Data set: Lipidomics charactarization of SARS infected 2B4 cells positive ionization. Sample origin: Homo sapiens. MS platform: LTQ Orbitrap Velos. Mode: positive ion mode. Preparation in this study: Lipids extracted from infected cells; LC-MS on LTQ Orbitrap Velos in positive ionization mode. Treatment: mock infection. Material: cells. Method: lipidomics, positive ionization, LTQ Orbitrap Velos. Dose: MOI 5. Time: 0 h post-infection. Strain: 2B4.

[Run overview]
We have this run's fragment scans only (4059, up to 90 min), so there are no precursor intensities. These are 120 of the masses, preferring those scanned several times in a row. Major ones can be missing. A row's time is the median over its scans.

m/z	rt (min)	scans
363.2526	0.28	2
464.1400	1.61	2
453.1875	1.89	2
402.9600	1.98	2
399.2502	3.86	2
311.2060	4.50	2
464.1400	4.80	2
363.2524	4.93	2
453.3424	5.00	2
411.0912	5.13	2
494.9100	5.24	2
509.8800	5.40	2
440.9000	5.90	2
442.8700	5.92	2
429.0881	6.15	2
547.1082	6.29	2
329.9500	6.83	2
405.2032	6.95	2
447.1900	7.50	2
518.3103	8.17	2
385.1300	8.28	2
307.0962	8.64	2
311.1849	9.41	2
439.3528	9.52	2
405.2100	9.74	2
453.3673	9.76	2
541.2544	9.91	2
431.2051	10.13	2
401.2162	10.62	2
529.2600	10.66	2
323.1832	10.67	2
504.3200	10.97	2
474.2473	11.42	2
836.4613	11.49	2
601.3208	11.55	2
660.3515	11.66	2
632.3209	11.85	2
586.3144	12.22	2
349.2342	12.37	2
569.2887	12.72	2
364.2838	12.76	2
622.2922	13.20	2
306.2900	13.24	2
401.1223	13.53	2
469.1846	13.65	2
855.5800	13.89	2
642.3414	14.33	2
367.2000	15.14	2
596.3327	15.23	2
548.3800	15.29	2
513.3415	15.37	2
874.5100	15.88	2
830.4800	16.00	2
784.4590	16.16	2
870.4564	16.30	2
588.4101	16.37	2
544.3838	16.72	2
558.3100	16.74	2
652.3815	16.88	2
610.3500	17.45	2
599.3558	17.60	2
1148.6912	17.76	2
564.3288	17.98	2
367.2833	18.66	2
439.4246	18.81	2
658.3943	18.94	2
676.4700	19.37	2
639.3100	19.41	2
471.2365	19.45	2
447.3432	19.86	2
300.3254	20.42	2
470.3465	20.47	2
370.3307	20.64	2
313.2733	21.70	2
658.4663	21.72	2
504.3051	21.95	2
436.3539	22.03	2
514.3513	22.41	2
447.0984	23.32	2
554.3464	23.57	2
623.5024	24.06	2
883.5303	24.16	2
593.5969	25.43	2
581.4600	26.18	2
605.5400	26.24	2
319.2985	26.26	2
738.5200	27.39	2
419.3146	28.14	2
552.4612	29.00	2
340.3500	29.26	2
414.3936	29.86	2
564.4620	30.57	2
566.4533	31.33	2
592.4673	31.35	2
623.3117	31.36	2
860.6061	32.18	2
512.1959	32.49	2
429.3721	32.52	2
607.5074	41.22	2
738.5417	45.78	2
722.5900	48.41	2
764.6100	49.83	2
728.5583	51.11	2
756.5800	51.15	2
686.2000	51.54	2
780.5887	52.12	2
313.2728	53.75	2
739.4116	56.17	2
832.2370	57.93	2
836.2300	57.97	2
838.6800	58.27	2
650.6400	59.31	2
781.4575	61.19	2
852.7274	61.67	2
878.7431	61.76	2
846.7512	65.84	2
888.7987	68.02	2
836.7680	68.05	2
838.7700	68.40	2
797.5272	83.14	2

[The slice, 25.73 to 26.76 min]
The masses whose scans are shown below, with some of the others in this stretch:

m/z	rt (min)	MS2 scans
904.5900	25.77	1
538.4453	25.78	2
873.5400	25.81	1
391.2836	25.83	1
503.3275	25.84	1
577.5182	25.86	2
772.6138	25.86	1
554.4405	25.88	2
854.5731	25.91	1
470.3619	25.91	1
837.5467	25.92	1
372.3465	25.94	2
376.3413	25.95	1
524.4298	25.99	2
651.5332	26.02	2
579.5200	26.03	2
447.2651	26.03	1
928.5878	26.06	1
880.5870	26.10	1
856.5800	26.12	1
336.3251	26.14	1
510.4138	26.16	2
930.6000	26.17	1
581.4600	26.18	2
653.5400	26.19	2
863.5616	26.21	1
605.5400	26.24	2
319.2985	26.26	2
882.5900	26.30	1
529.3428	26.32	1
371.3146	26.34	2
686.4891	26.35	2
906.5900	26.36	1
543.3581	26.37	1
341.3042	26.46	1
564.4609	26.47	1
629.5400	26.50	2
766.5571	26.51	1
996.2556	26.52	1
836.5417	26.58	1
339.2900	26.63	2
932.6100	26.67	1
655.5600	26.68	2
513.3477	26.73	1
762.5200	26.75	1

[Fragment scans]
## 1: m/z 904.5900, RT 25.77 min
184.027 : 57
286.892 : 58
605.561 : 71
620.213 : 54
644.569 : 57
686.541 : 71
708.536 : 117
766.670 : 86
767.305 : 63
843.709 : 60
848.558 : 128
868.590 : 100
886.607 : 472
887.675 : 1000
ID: Ion formula probably C47H87NO13P+. This scan alone may not settle the call. Some main peaks are unassigned, so the spectrum may be mixed.

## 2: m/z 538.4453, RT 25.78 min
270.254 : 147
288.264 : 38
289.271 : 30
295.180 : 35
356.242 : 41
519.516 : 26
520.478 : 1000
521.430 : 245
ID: Ion formula probably C32H60NO5+. This scan alone may not settle the call.

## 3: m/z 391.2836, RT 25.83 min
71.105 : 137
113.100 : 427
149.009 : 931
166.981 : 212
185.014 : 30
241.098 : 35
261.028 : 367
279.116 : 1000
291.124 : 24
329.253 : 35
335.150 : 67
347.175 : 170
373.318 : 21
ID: Ion formula probably C24H39O4+. This scan alone may not settle the call. Some main peaks are unassigned, so the spectrum may be mixed.

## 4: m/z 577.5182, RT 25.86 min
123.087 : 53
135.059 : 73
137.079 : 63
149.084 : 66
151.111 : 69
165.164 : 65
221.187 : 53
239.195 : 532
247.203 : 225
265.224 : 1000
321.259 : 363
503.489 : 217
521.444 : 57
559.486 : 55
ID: Composition C37H69O4+; not identified further. This scan alone may not settle the call. Some main peaks are unassigned, so the spectrum may be mixed.

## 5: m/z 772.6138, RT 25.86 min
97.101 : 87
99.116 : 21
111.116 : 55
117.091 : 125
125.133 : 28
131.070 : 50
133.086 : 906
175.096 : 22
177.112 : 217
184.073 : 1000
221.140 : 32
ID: Small ions: 133.086 C6H13O3+, 117.091 C6H13O2+, 111.116 C8H15+, 97.101 C7H13+. No confident formula. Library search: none.

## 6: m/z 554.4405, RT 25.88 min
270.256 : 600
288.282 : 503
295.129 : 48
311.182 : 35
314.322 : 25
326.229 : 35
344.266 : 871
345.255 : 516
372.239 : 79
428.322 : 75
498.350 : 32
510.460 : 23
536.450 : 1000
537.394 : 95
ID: Ion formula probably C32H60NO6+. This scan alone may not settle the call.

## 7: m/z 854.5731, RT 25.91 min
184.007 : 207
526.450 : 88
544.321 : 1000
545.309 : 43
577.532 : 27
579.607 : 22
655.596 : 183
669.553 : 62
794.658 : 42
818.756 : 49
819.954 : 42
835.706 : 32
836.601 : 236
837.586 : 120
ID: Ion formula probably C43H85NO13P+. This scan alone may not settle the call.

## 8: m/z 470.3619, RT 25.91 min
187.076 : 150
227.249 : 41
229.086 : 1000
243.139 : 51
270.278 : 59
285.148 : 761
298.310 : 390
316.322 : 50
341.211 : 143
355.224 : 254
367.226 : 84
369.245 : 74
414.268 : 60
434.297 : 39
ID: Composition C30H48NO3+; not identified further. This scan alone may not settle the call.
Fragment ions: 187.076 C12H11O2+ | 229.086 C14H13O3+ | 270.278 C17H36NO+ | 285.148 C18H21O3+ | 298.310 C19H40NO+ | 341.211 C22H29O3+

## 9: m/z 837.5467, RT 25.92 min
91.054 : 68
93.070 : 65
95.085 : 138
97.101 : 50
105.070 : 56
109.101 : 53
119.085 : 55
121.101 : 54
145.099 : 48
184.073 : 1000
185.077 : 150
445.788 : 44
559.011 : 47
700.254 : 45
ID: Tentatively the lipid PS 40:6 (C46H78NO10P, [M+H]+). The selected precursor is its M+1 isotope peak.

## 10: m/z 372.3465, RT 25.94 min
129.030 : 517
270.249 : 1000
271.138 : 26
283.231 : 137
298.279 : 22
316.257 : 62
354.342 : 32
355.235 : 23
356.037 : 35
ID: Ion formula probably C22H46NO3+. This scan alone may not settle the call. Some main peaks are unassigned, so the spectrum may be mixed.

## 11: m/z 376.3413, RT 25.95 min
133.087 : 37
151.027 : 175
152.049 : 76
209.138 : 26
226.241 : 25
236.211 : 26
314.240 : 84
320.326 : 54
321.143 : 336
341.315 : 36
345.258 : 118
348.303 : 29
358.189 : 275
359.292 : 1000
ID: Ion formula probably C21H46NO4+. This scan alone may not settle the call. Some main peaks are unassigned, so the spectrum may be mixed.

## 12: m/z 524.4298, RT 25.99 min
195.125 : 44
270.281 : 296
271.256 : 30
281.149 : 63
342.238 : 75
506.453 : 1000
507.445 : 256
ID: Composition C31H58NO5+; not identified further. This scan alone may not settle the call.

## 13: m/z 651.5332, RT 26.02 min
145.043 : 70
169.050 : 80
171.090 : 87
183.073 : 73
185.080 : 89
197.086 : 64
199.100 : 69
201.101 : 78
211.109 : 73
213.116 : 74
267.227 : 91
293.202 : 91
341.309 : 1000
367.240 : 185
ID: Composition C43H71O4+; not identified further. This scan alone may not settle the call. Some main peaks are unassigned, so the spectrum may be mixed.

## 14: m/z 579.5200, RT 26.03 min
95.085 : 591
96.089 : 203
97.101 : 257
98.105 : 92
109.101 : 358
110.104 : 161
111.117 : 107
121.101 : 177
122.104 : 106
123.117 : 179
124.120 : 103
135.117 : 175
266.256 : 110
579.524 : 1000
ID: Small ions: 135.117 C10H15+, 123.117 C9H15+, 121.101 C9H13+, 111.117 C8H15+, 109.101 C8H13+, 97.101 C7H13+, 95.085 C7H11+. No confident formula. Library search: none.

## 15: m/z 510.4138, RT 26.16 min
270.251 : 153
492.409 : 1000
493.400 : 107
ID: Ion formula probably C30H56NO5+.

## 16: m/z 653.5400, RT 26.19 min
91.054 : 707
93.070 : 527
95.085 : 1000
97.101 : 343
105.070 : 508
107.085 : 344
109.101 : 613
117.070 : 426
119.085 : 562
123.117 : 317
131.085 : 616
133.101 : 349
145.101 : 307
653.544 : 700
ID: Small ions: 145.101 C11H13+, 133.101 C10H13+, 131.085 C10H11+, 123.117 C9H15+, 119.085 C9H11+, 117.070 C9H9+, 109.101 C8H13+, 107.085 C8H11+, 105.070 C8H9+, 97.101 C7H13+, 95.085 C7H11+, 93.070 C7H9+, 91.054 C7H7+. Candidate ion formulas, none certain: C43H74O2P+ 0.10. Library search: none.

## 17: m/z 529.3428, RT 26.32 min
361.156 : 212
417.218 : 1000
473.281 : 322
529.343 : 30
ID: Ion formula probably C32H50O4P+.
Fragment ions: 361.156 C20H26O4P+ | 417.218 C24H34O4P+ | 473.281 C28H42O4P+ (C4H8 lost) | 529.343 precursor

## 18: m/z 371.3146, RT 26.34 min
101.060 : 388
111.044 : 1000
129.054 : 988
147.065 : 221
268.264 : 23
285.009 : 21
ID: Likely Di(2-ethylhexyl) adipate, CCCCC(CC)COC(=O)CCCCC(=O)OCC(CC)CCCC (C22H42O4, [M+H]+). Likely class: Fatty Acyls.
Fragment ions: 101.060 C5H9O2+ | 111.044 C6H7O2+ | 129.054 C6H9O3+ | 147.065 C6H11O4+
Structure candidates for C22H42O4 [M+H]+, most likely first: Di(2-ethylhexyl) adipate, CCCCC(CC)COC(=O)CCCCC(=O)OCC(CC)CCCC (0.76) | Dioctyl adipate, CCCCCCCCOC(=O)CCCCC(=O)OCCCCCCCC (0.07) | not listed (0.17)

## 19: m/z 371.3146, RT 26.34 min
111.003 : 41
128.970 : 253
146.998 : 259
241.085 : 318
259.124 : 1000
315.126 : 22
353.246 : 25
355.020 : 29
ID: Composition C22H43O4+; not identified further. This scan alone may not settle the call. Some main peaks are unassigned, so the spectrum may be mixed.

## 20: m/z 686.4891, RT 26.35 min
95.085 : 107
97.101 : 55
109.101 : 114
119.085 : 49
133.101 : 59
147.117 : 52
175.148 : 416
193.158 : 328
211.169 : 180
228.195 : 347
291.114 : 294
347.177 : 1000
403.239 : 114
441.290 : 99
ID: Small ions: 147.117 C11H15+, 133.101 C10H13+, 109.101 C8H13+, 97.101 C7H13+, 95.085 C7H11+. Candidate ion formulas, none certain: C41H69NO5P+ 0.34. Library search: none.

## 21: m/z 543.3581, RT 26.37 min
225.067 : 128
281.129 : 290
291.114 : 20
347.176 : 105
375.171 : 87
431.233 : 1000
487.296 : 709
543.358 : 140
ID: Ion C33H52O4P+, likely [M+H]+ of C33H51O4P; structure open.
Fragment ions: 225.067 C11H14O3P+ | 281.129 C15H22O3P+ | 347.176 C20H28O3P+ | 375.171 C21H28O4P+ | 431.233 C25H36O4P+ | 487.296 C29H44O4P+ (C4H8 lost) | 543.358 precursor

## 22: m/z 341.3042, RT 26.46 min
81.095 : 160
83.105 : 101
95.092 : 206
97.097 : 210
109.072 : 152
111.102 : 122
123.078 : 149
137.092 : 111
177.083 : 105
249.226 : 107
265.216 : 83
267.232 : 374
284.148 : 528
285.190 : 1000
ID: Ion formula probably C21H41O3+. This scan alone may not settle the call. Some main peaks are unassigned, so the spectrum may be mixed.

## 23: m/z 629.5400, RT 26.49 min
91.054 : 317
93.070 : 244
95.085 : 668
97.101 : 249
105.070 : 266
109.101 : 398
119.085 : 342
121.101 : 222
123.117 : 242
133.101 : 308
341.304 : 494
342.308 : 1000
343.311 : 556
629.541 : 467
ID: Ion formula probably C41H71O4+. The selected precursor is its M+2 isotope peak.

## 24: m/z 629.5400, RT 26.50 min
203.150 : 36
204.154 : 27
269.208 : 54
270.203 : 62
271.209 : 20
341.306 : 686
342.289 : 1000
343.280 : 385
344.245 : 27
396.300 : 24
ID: Ion formula probably C41H71O4+. The selected precursor is its M+2 isotope peak.

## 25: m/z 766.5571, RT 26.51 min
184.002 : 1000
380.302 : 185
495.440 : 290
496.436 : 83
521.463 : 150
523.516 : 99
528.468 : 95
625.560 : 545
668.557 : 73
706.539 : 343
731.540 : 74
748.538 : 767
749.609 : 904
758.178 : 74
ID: Ion formula probably C40H81NO10P+. This scan alone may not settle the call.

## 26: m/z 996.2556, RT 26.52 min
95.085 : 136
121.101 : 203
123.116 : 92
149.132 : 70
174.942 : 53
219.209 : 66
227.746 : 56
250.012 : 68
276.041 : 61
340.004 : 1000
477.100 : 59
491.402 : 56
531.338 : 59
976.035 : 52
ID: Small ions: 149.132 C11H17+, 123.116 C9H15+, 121.101 C9H13+, 95.085 C7H11+. No confident formula. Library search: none.

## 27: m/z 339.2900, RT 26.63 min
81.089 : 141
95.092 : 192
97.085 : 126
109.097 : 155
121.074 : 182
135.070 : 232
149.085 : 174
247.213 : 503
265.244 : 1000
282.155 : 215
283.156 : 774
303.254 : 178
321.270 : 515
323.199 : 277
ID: Ion formula probably C21H39O3+. This scan alone may not settle the call. Some main peaks are unassigned, so the spectrum may be mixed.

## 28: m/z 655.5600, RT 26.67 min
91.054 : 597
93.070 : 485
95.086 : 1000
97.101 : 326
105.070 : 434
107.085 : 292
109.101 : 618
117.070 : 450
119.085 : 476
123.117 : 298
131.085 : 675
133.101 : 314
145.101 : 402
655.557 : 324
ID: Candidate ion formulas, none certain: C38H75N2O6+ 0.69. Assuming C38H75N2O6+: fragment formulas: 145.101 C11H13+, 133.101 C10H13+, 131.085 C10H11+, 123.117 C9H15+, 119.085 C9H11+, 117.070 C9H9+, 109.101 C8H13+, 107.085 C8H11+, 105.070 C8H9+, 97.101 C7H13+, 95.086 C7H11+, 93.070 C7H9+, 91.054 C7H7+. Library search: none.

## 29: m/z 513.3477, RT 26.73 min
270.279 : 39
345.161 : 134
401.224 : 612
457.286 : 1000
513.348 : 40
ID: Ion formula probably C32H50O3P+.
Fragment ions: 345.161 C20H26O3P+ | 401.224 C24H34O3P+ | 457.286 C28H42O3P+ (C4H8 lost) | 513.348 precursor
Structure candidates for C32H49O3P [M+H]+, most likely first: CC(C)COp1oc2c(C(C)(C)C)cc(C(C)(C)C)cc2c2cc(C(C)(C)C)cc(C(C)(C)C)c2o1 (0.12) | CCCCOp1oc2c(C(C)(C)C)cc(C(C)(C)C)cc2c2cc(C(C)(C)C)cc(C(C)(C)C)c2o1 (in silico) (0.08) | CC(C)COp1oc2c(CC(C)C)cc(CC(C)C)cc2c2cc(CC(C)C)cc(CC(C)C)c2o1 (0.04) | not listed (0.76)

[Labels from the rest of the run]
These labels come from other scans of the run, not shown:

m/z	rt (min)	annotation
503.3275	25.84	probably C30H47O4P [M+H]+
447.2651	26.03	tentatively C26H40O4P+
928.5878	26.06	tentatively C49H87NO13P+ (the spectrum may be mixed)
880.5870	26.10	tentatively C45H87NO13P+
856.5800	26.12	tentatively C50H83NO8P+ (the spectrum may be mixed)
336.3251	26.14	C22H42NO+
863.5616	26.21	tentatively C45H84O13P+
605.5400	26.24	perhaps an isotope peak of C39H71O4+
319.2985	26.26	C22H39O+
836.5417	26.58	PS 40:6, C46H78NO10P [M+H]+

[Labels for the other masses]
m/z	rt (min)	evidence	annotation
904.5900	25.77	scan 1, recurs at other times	tentatively C47H87NO13P+ (the spectrum may be mixed) (perhaps background, or a peak's tail)
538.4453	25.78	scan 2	tentatively C32H60NO5+
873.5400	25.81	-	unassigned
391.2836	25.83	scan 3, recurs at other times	tentatively C24H39O4+ (the spectrum may be mixed) (perhaps background, or a peak's tail)
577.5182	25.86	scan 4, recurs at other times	probably C37H69O4+ (the spectrum may be mixed) (perhaps background, or a peak's tail)
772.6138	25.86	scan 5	unassigned
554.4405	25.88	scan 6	tentatively C32H60NO6+
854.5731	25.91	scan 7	tentatively C43H85NO13P+
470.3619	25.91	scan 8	probably C30H48NO3+
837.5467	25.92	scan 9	perhaps an isotope peak of C46H79NO10P+
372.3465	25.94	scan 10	tentatively C22H46NO3+ (the spectrum may be mixed)
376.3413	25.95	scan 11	tentatively C21H46NO4+ (the spectrum may be mixed)
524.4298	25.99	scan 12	probably C31H58NO5+
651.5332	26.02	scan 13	probably C43H71O4+ (the spectrum may be mixed)
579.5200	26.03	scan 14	unassigned
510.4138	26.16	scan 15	tentatively C30H56NO5+
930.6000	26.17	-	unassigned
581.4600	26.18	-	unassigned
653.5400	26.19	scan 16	unassigned
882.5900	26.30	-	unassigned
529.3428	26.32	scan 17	tentatively C32H50O4P+
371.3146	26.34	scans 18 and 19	likely Di(2-ethylhexyl) adipate, C22H42O4 [M+H]+, usually a lab contaminant
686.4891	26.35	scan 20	unassigned
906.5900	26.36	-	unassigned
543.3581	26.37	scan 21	probably C33H51O4P [M+H]+
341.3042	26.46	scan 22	tentatively C21H41O3+ (the spectrum may be mixed)
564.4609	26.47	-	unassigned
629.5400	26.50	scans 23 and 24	perhaps an isotope peak of C41H71O4+
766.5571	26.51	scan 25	tentatively C40H81NO10P+
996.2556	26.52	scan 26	unassigned
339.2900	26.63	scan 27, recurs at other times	tentatively C21H39O3+ (the spectrum may be mixed) (perhaps background, or a peak's tail)
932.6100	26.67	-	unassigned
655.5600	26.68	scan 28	unassigned
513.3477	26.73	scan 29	tentatively C32H50O3P+
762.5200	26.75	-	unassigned